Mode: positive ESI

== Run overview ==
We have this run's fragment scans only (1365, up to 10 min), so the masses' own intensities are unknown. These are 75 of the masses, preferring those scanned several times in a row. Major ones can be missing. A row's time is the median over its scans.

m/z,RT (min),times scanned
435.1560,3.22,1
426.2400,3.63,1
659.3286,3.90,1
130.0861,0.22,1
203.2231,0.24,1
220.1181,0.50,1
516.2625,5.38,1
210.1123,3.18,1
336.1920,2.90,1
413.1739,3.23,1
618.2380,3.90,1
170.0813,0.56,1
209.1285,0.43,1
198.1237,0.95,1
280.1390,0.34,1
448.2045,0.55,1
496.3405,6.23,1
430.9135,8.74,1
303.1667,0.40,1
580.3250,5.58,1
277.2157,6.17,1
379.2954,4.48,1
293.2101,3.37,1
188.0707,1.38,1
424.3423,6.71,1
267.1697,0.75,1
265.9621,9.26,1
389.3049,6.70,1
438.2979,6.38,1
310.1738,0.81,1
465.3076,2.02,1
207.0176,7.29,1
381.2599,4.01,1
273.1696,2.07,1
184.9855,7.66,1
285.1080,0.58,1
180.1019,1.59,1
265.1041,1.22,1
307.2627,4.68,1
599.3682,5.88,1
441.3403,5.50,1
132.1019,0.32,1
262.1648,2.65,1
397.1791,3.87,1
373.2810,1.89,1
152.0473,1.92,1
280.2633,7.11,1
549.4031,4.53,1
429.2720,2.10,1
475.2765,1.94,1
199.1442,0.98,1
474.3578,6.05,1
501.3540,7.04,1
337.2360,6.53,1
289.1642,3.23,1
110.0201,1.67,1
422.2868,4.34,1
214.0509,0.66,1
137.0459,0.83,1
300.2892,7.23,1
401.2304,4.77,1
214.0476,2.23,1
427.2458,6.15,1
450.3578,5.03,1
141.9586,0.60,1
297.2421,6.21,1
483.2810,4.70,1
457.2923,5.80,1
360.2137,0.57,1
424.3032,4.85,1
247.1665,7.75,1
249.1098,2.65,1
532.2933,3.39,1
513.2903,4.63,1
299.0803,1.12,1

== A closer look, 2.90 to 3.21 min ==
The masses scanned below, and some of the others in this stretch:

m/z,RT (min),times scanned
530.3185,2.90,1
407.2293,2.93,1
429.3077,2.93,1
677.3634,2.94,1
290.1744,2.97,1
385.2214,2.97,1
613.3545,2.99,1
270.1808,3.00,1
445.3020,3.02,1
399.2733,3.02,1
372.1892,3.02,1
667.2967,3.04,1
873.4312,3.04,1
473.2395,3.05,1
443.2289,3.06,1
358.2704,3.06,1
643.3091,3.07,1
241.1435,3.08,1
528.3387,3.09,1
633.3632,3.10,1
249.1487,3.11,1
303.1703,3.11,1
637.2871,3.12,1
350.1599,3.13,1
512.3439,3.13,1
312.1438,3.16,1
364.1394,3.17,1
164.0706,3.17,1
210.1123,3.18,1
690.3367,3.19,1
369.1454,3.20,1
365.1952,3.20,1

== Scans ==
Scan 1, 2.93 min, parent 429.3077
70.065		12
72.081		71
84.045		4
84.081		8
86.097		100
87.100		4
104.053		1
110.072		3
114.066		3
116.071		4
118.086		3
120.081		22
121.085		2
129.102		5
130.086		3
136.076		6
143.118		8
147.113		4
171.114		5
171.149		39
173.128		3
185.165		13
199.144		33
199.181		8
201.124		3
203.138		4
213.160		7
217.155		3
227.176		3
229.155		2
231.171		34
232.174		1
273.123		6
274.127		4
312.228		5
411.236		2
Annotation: Likely formula C21H40N4O5 ([M+H]+, ion C21H41N4O5+). Estimated probability 0.99.
Candidates for C21H40N4O5 [M+H]+, with the chance of each: CC(C)CC(NC(=O)C(NC(=O)C(N)C(C)C)C(C)C)C(=O)NC(C(=O)O)C(C)C (in silico), p=0.09; CCC(C)C(NC(=O)C(NC(=O)C(N)C(C)C)C(C)C)C(=O)NC(C(=O)O)C(C)C (in silico), p=0.03; not listed, p=0.88
Peak formulas, by exact mass: 312.228 = C16H30N3O3+; 231.171 = C11H23N2O3+; 213.160 = C11H21N2O2+; 203.138 = C9H19N2O3+; 199.181 = C11H23N2O+; 199.144 = C10H19N2O2+; 185.165 = C10H21N2O+; 171.149 = C9H19N2O+; 171.114 = C8H15N2O2+; 143.118 = C7H15N2O+; 136.076 = C8H10NO+; 129.102 = C6H13N2O+; 120.081 = C8H10N+; 116.071 = C5H10NO2+; 86.097 = C5H12N+; 84.081 = C5H10N+; 72.081 = C4H10N+; 70.065 = C4H8N+

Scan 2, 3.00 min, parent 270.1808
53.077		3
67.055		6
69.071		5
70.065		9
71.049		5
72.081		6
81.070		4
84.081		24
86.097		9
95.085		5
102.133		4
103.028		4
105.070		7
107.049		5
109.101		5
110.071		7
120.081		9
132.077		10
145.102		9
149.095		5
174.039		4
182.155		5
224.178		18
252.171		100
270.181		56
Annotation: Likely formula C13H23N3O3 ([M+H]+, ion C13H24N3O3+). Estimated probability 0.81.
Peak formulas, by exact mass: 270.181 = C13H24N3O3+ (precursor); 252.171 = C13H22N3O2+ loss of H2O; 182.155 = C11H20NO+ loss of C2H4N2O2; 145.102 = C11H13+; 132.077 = C4H10N3O2+; 120.081 = C8H10N+; 110.071 = C5H8N3+; 109.101 = C8H13+; 107.049 = C7H7O+; 105.070 = C8H9+; 95.085 = C7H11+; 86.097 = C5H12N+; 84.081 = C5H10N+; 72.081 = C4H10N+; 71.049 = C4H7O+; 70.065 = C4H8N+; 69.071 = C5H9+; 67.055 = C5H7+

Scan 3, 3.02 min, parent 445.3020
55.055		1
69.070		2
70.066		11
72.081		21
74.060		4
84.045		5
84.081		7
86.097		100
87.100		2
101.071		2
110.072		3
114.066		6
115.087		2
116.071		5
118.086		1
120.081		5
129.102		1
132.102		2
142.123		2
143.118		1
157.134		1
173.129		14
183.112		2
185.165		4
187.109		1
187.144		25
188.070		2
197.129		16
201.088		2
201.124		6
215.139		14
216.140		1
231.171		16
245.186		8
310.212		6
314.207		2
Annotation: Likely formula C21H40N4O6 ([M+H]+, ion C21H41N4O6+). Estimated probability 0.98.
Peak formulas, by exact mass: 310.212 = C16H28N3O3+; 245.186 = C12H25N2O3+; 231.171 = C11H23N2O3+; 215.139 = C10H19N2O3+; 201.124 = C9H17N2O3+; 197.129 = C10H17N2O2+; 187.144 = C9H19N2O2+; 185.165 = C10H21N2O+; 173.129 = C8H17N2O2+; 120.081 = C8H10N+; 116.071 = C5H10NO2+; 114.066 = C4H8N3O+; 86.097 = C5H12N+; 84.081 = C5H10N+; 84.045 = C4H6NO+; 74.060 = C3H8NO+; 72.081 = C4H10N+; 70.066 = C4H8N+

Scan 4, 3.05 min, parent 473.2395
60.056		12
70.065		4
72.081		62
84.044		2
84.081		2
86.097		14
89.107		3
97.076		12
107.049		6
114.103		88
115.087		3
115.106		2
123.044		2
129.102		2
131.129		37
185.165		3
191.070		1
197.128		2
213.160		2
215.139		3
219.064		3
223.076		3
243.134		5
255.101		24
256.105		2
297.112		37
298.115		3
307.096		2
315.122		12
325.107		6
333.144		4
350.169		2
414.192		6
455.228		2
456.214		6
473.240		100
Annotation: Likely formula C24H32N4O6 ([M+H]+, ion C24H33N4O6+). Estimated probability 0.94.
Peak formulas, by exact mass: 473.240 = C24H33N4O6+ (precursor); 456.214 = C24H30N3O6+ loss of NH3; 414.192 = C23H28NO6+ loss of CH5N3; 333.144 = C17H21N2O5+; 325.107 = C19H17O5+; 315.122 = C18H19O5+; 297.112 = C18H17O4+; 255.101 = C16H15O3+; 243.134 = C11H19N2O4+; 131.129 = C5H15N4+; 114.103 = C5H12N3+; 107.049 = C7H7O+; 97.076 = C5H9N2+; 86.097 = C5H12N+; 72.081 = C4H10N+; 70.065 = C4H8N+

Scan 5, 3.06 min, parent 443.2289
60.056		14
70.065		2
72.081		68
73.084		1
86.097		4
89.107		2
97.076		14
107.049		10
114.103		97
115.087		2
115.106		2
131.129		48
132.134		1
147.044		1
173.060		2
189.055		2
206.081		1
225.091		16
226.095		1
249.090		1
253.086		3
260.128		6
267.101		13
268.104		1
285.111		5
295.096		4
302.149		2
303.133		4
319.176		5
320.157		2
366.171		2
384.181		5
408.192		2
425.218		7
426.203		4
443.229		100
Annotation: Likely formula C23H30N4O5 ([M+H]+, ion C23H31N4O5+). Estimated probability 0.99.
Peak formulas, by exact mass: 443.229 = C23H31N4O5+ (precursor); 426.203 = C23H28N3O5+ loss of NH3; 425.218 = C23H29N4O4+ loss of H2O; 384.181 = C22H26NO5+ loss of CH5N3; 319.176 = C16H23N4O3+; 295.096 = C18H15O4+; 285.111 = C17H17O4+; 267.101 = C17H15O3+; 260.128 = C15H18NO3+; 225.091 = C15H13O2+; 131.129 = C5H15N4+; 114.103 = C5H12N3+; 107.049 = C7H7O+; 97.076 = C5H9N2+; 86.097 = C5H12N+; 72.081 = C4H10N+

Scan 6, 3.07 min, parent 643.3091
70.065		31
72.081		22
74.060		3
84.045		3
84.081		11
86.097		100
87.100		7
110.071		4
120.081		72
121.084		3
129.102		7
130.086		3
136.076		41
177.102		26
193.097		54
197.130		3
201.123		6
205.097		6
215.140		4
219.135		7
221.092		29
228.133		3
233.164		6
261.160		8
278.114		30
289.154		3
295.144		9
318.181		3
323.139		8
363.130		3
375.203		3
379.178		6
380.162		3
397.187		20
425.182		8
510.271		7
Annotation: Likely formula C31H42N6O9 ([M+H]+, ion C31H43N6O9+). Estimated probability 0.98. Likely class: Polypeptides.
Peak formulas, by exact mass: 323.139 = C19H19N2O3+; 295.144 = C18H19N2O2+; 278.114 = C13H16N3O4+; 261.160 = C15H21N2O2+; 233.164 = C14H21N2O+; 221.092 = C11H13N2O3+; 205.097 = C11H13N2O2+; 201.123 = C9H17N2O3+; 193.097 = C10H13N2O2+; 177.102 = C10H13N2O+; 136.076 = C8H10NO+; 129.102 = C6H13N2O+; 120.081 = C8H10N+; 86.097 = C5H12N+; 84.081 = C5H10N+; 72.081 = C4H10N+; 70.065 = C4H8N+

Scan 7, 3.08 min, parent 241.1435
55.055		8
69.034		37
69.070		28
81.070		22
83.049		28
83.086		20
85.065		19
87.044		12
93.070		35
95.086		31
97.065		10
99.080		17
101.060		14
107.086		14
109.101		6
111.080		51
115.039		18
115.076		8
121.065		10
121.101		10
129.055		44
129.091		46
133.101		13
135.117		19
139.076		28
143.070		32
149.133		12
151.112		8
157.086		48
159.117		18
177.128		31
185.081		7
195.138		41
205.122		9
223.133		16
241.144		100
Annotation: Likely formula C13H20O4 ([M+H]+, ion C13H21O4+). Estimated probability 0.90.
Peak formulas, by exact mass: 241.144 = C13H21O4+ (precursor); 223.133 = C13H19O3+ loss of H2O; 205.122 = C13H17O2+ loss of 2 H2O; 195.138 = C12H19O2+ loss of CH2O2; 185.081 = C9H13O4+ loss of C4H8; 177.128 = C12H17O+ loss of CH2O2 + H2O; 159.117 = C12H15+; 157.086 = C8H13O3+ loss of C5H8O; 151.112 = C10H15O+ loss of C3H6O3; 149.133 = C11H17+ loss of C2H4O4; 143.070 = C7H11O3+ loss of C6H10O; 139.076 = C8H11O2+; 135.117 = C10H15+; 133.101 = C10H13+; 129.091 = C7H13O2+; 129.055 = C6H9O3+; 121.101 = C9H13+; 121.065 = C8H9O+; 115.076 = C6H11O2+; 115.039 = C5H7O3+; 111.080 = C7H11O+; 109.101 = C8H13+; 107.086 = C8H11+; 101.060 = C5H9O2+; 99.080 = C6H11O+; 97.065 = C6H9O+; 95.086 = C7H11+; 93.070 = C7H9+; 87.044 = C4H7O2+; 85.065 = C5H9O+; 83.086 = C6H11+; 83.049 = C5H7O+; 81.070 = C6H9+; 69.070 = C5H9+; 69.034 = C4H5O+; 55.055 = C4H7+

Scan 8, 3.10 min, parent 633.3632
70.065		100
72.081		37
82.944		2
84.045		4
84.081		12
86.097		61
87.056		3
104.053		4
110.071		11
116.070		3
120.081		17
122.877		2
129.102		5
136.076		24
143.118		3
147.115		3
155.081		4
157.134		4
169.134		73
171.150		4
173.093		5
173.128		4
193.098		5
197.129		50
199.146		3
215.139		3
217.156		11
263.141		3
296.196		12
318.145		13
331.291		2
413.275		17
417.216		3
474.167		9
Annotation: Likely formula C31H48N6O8 ([M+H]+, ion C31H49N6O8+). Estimated probability 0.92. Likely class: Polypeptides.
Candidates for C31H48N6O8 [M+H]+, with the chance of each: CC(C)C(NC(=O)C(NC(=O)C(NC(=O)C1CCCN1C(=O)C(Cc1ccc(O)cc1)NC(=O)CN)C(C)C)C(C)C)C(=O)O (in silico), p=0.22; not listed, p=0.78
Peak formulas, by exact mass: 413.275 = C20H37N4O5+; 318.145 = C16H20N3O4+; 296.196 = C15H26N3O3+; 217.156 = C10H21N2O3+; 197.129 = C10H17N2O2+; 193.098 = C10H13N2O2+; 173.093 = C7H13N2O3+; 171.150 = C9H19N2O+; 169.134 = C9H17N2O+; 136.076 = C8H10NO+; 129.102 = C6H13N2O+; 120.081 = C8H10N+; 110.071 = C5H8N3+; 86.097 = C5H12N+; 84.081 = C5H10N+; 72.081 = C4H10N+; 70.065 = C4H8N+

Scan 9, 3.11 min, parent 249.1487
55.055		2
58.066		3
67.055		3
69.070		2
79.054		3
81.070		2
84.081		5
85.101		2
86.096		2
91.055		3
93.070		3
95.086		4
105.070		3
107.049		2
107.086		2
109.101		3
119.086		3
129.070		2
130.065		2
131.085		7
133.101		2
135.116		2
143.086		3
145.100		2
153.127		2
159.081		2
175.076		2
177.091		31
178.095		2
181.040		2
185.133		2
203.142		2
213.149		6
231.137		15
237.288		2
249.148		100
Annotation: The ion is best explained as C15H21O3+.
Peak formulas, by exact mass: 249.148 = C15H21O3+ (precursor); 231.137 = C15H19O2+ loss of H2O; 185.133 = C14H17+ loss of CH2O2 + H2O; 177.091 = C11H13O2+ loss of C4H8O; 175.076 = C11H11O2+ loss of C4H10O; 159.081 = C11H11O+ loss of C4H10O2; 153.127 = C10H17O+ loss of C5H4O2; 145.100 = C11H13+; 143.086 = C11H11+; 135.116 = C10H15+; 133.101 = C10H13+; 131.085 = C10H11+; 129.070 = C10H9+; 119.086 = C9H11+; 109.101 = C8H13+; 107.086 = C8H11+; 107.049 = C7H7O+; 105.070 = C8H9+; 95.086 = C7H11+; 93.070 = C7H9+; 91.055 = C7H7+; 85.101 = C6H13+; 81.070 = C6H9+; 79.054 = C6H7+; 69.070 = C5H9+; 67.055 = C5H7+; 55.055 = C4H7+

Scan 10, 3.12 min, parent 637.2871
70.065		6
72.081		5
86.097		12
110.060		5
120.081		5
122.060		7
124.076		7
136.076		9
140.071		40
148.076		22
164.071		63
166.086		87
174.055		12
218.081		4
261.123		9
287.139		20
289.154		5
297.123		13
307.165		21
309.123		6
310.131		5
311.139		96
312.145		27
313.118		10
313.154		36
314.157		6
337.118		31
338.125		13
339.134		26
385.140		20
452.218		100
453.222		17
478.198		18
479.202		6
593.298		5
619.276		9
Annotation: Likely formula C33H40N4O9 ([M+H]+, ion C33H41N4O9+). Estimated probability 0.91. Likely class: Tetrapyrroles and derivatives.
Candidates for C33H40N4O9 [M+H]+, with the chance of each: CC1=C(CCC(=O)O)C(=Cc2[nH]c(CC3NC(=O)C(C(O)CO)=C3C)c(C)c2CCC(=O)O)N=C1C=C1NC(=O)C(C)=C1CCO (in silico), p=0.06; Cc1c(C=O)[nH]c(Cc2[nH]c3c(c2C)C(=O)C(C(=O)O)C3c2[nH]c(CC3NC(=O)C(CO)C3C)c(C)c2CCC(=O)O)c1CCO (in silico), p=0.05; not listed, p=0.89
Peak formulas, by exact mass: 619.276 = C33H39N4O8+ loss of H2O; 593.298 = C32H41N4O7+ loss of CO2; 478.198 = C26H28N3O6+; 452.218 = C25H30N3O5+; 385.140 = C20H21N2O6+; 339.134 = C19H19N2O4+; 338.125 = C16H20NO7+; 337.118 = C19H17N2O4+; 313.154 = C18H21N2O3+; 313.118 = C17H17N2O4+; 312.145 = C15H22NO6+; 311.139 = C18H19N2O3+; 309.123 = C18H17N2O3+; 307.165 = C16H23N2O4+; 297.123 = C17H17N2O3+; 289.154 = C16H21N2O3+; 287.139 = C16H19N2O3+; 261.123 = C14H17N2O3+; 218.081 = C12H12NO3+; 174.055 = C10H8NO2+; 166.086 = C9H12NO2+; 164.071 = C9H10NO2+; 148.076 = C9H10NO+; 140.071 = C7H10NO2+; 136.076 = C8H10NO+; 124.076 = C7H10NO+; 122.060 = C7H8NO+; 120.081 = C8H10N+; 110.060 = C6H8NO+; 86.097 = C5H12N+; 72.081 = C4H10N+; 70.065 = C4H8N+

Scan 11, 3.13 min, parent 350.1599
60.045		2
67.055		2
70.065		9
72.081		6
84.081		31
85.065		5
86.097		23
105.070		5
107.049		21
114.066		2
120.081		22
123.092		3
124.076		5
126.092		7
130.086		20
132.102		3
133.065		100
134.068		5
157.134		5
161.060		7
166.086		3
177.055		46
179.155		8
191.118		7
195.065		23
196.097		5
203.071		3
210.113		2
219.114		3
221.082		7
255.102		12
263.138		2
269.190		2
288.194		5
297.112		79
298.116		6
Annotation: Composition C18H24NO6+; not identified further. Estimated probability 1.00.
Peak formulas, by exact mass: 297.112 = C18H17O4+ loss of 2 H2O + NH3; 255.102 = C16H15O3+; 221.082 = C12H13O4+; 196.097 = C10H14NO3+; 195.065 = C10H11O4+; 177.055 = C10H9O3+; 161.060 = C10H9O2+; 133.065 = C9H9O+; 107.049 = C7H7O+; 105.070 = C8H9+; 85.065 = C5H9O+

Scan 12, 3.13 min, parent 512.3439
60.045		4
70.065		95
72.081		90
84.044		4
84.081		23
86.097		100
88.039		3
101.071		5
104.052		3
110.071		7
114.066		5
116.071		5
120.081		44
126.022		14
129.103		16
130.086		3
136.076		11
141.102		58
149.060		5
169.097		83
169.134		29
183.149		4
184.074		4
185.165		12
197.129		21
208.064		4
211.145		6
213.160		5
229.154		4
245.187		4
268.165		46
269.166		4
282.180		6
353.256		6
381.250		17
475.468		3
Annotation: Likely formula C25H45N5O6 ([M+H]+, ion C25H46N5O6+). Estimated probability 0.98. Likely class: Polypeptides.
Peak formulas, by exact mass: 381.250 = C19H33N4O4+; 353.256 = C18H33N4O3+; 268.165 = C13H22N3O3+; 213.160 = C11H21N2O2+; 211.145 = C11H19N2O2+; 197.129 = C10H17N2O2+; 185.165 = C10H21N2O+; 169.134 = C9H17N2O+; 169.097 = C8H13N2O2+; 149.060 = C9H9O2+; 141.102 = C7H13N2O+; 136.076 = C8H10NO+; 129.103 = C6H13N2O+; 120.081 = C8H10N+; 116.071 = C5H10NO2+; 114.066 = C4H8N3O+; 110.071 = C5H8N3+; 101.071 = C4H9N2O+; 86.097 = C5H12N+; 84.081 = C5H10N+; 84.044 = C4H6NO+; 72.081 = C4H10N+; 70.065 = C4H8N+; 60.045 = C2H6NO+

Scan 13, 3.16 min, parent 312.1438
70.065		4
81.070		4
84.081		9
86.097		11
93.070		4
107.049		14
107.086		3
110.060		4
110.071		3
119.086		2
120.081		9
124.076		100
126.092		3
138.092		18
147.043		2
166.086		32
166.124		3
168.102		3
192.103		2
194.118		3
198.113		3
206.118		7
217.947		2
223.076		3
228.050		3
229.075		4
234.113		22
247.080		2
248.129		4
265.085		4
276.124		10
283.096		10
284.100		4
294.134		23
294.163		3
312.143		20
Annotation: Composition C15H22NO6+; not identified further. Estimated probability 1.00.
Peak formulas, by exact mass: 312.143 = C15H22NO6+ (precursor); 294.134 = C15H20NO5+ loss of H2O; 276.124 = C15H18NO4+ loss of 2 H2O; 234.113 = C13H16NO3+ loss of C2H6O3; 206.118 = C12H16NO2+; 166.086 = C9H12NO2+; 138.092 = C8H12NO+; 124.076 = C7H10NO+; 120.081 = C8H10N+; 110.060 = C6H8NO+; 107.049 = C7H7O+; 86.097 = C5H12N+; 84.081 = C5H10N+; 81.070 = C6H9+; 70.065 = C4H8N+

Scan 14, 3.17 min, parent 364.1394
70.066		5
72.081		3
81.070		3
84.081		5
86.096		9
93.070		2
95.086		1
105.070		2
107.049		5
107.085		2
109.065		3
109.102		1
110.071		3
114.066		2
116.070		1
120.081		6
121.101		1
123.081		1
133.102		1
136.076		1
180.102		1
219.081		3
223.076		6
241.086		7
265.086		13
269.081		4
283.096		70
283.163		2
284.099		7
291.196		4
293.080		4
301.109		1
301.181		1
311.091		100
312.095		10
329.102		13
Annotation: Likely formula C18H18O7 ([M+NH4]+, ion C18H22NO7+). Estimated probability 0.98.
Peak formulas, by exact mass: 329.102 = C18H17O6+ loss of H2O + NH3; 311.091 = C18H15O5+ loss of 2 H2O + NH3; 283.096 = C17H15O4+; 265.086 = C17H13O3+; 241.086 = C15H13O3+; 223.076 = C15H11O2+; 107.049 = C7H7O+

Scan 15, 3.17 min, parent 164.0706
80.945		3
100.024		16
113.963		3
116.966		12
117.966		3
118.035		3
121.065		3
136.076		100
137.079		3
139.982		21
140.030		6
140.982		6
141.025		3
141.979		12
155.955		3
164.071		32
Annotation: Composition C9H10NO2+; not identified further. Another ion of the same compound would help confirm this. Estimated probability 0.97.
Peak formulas, by exact mass: 164.071 = C9H10NO2+ (precursor); 136.076 = C8H10NO+ loss of CO

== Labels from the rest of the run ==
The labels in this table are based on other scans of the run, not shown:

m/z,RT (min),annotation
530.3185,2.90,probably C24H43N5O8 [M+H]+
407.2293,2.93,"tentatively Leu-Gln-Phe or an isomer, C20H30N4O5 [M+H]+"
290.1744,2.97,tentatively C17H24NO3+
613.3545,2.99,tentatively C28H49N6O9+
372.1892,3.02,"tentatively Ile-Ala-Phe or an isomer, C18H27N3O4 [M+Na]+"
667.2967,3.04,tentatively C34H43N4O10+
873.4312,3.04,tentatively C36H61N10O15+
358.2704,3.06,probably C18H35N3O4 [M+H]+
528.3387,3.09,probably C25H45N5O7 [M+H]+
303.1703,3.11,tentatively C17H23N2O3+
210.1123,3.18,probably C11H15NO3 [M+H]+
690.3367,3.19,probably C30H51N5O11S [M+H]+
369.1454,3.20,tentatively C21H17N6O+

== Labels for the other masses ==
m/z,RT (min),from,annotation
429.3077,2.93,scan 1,probably C21H40N4O5 [M+H]+
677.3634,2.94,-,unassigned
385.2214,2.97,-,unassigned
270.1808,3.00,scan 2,probably C13H23N3O3 [M+H]+
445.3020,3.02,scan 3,probably C21H40N4O6 [M+H]+
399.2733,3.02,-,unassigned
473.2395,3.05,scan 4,probably C24H32N4O6 [M+H]+
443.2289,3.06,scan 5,probably C23H30N4O5 [M+H]+
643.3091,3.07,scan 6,probably C31H42N6O9 [M+H]+
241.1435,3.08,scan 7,probably C13H20O4 [M+H]+
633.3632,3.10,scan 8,probably C31H48N6O8 [M+H]+
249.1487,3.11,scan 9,C15H21O3+
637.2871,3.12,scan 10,probably C33H40N4O9 [M+H]+
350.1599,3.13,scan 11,C18H24NO6+
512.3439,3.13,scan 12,probably C25H45N5O6 [M+H]+
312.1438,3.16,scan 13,C15H22NO6+
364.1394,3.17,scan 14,probably C18H18O7 [M+NH4]+
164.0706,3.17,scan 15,probably C9H10NO2+
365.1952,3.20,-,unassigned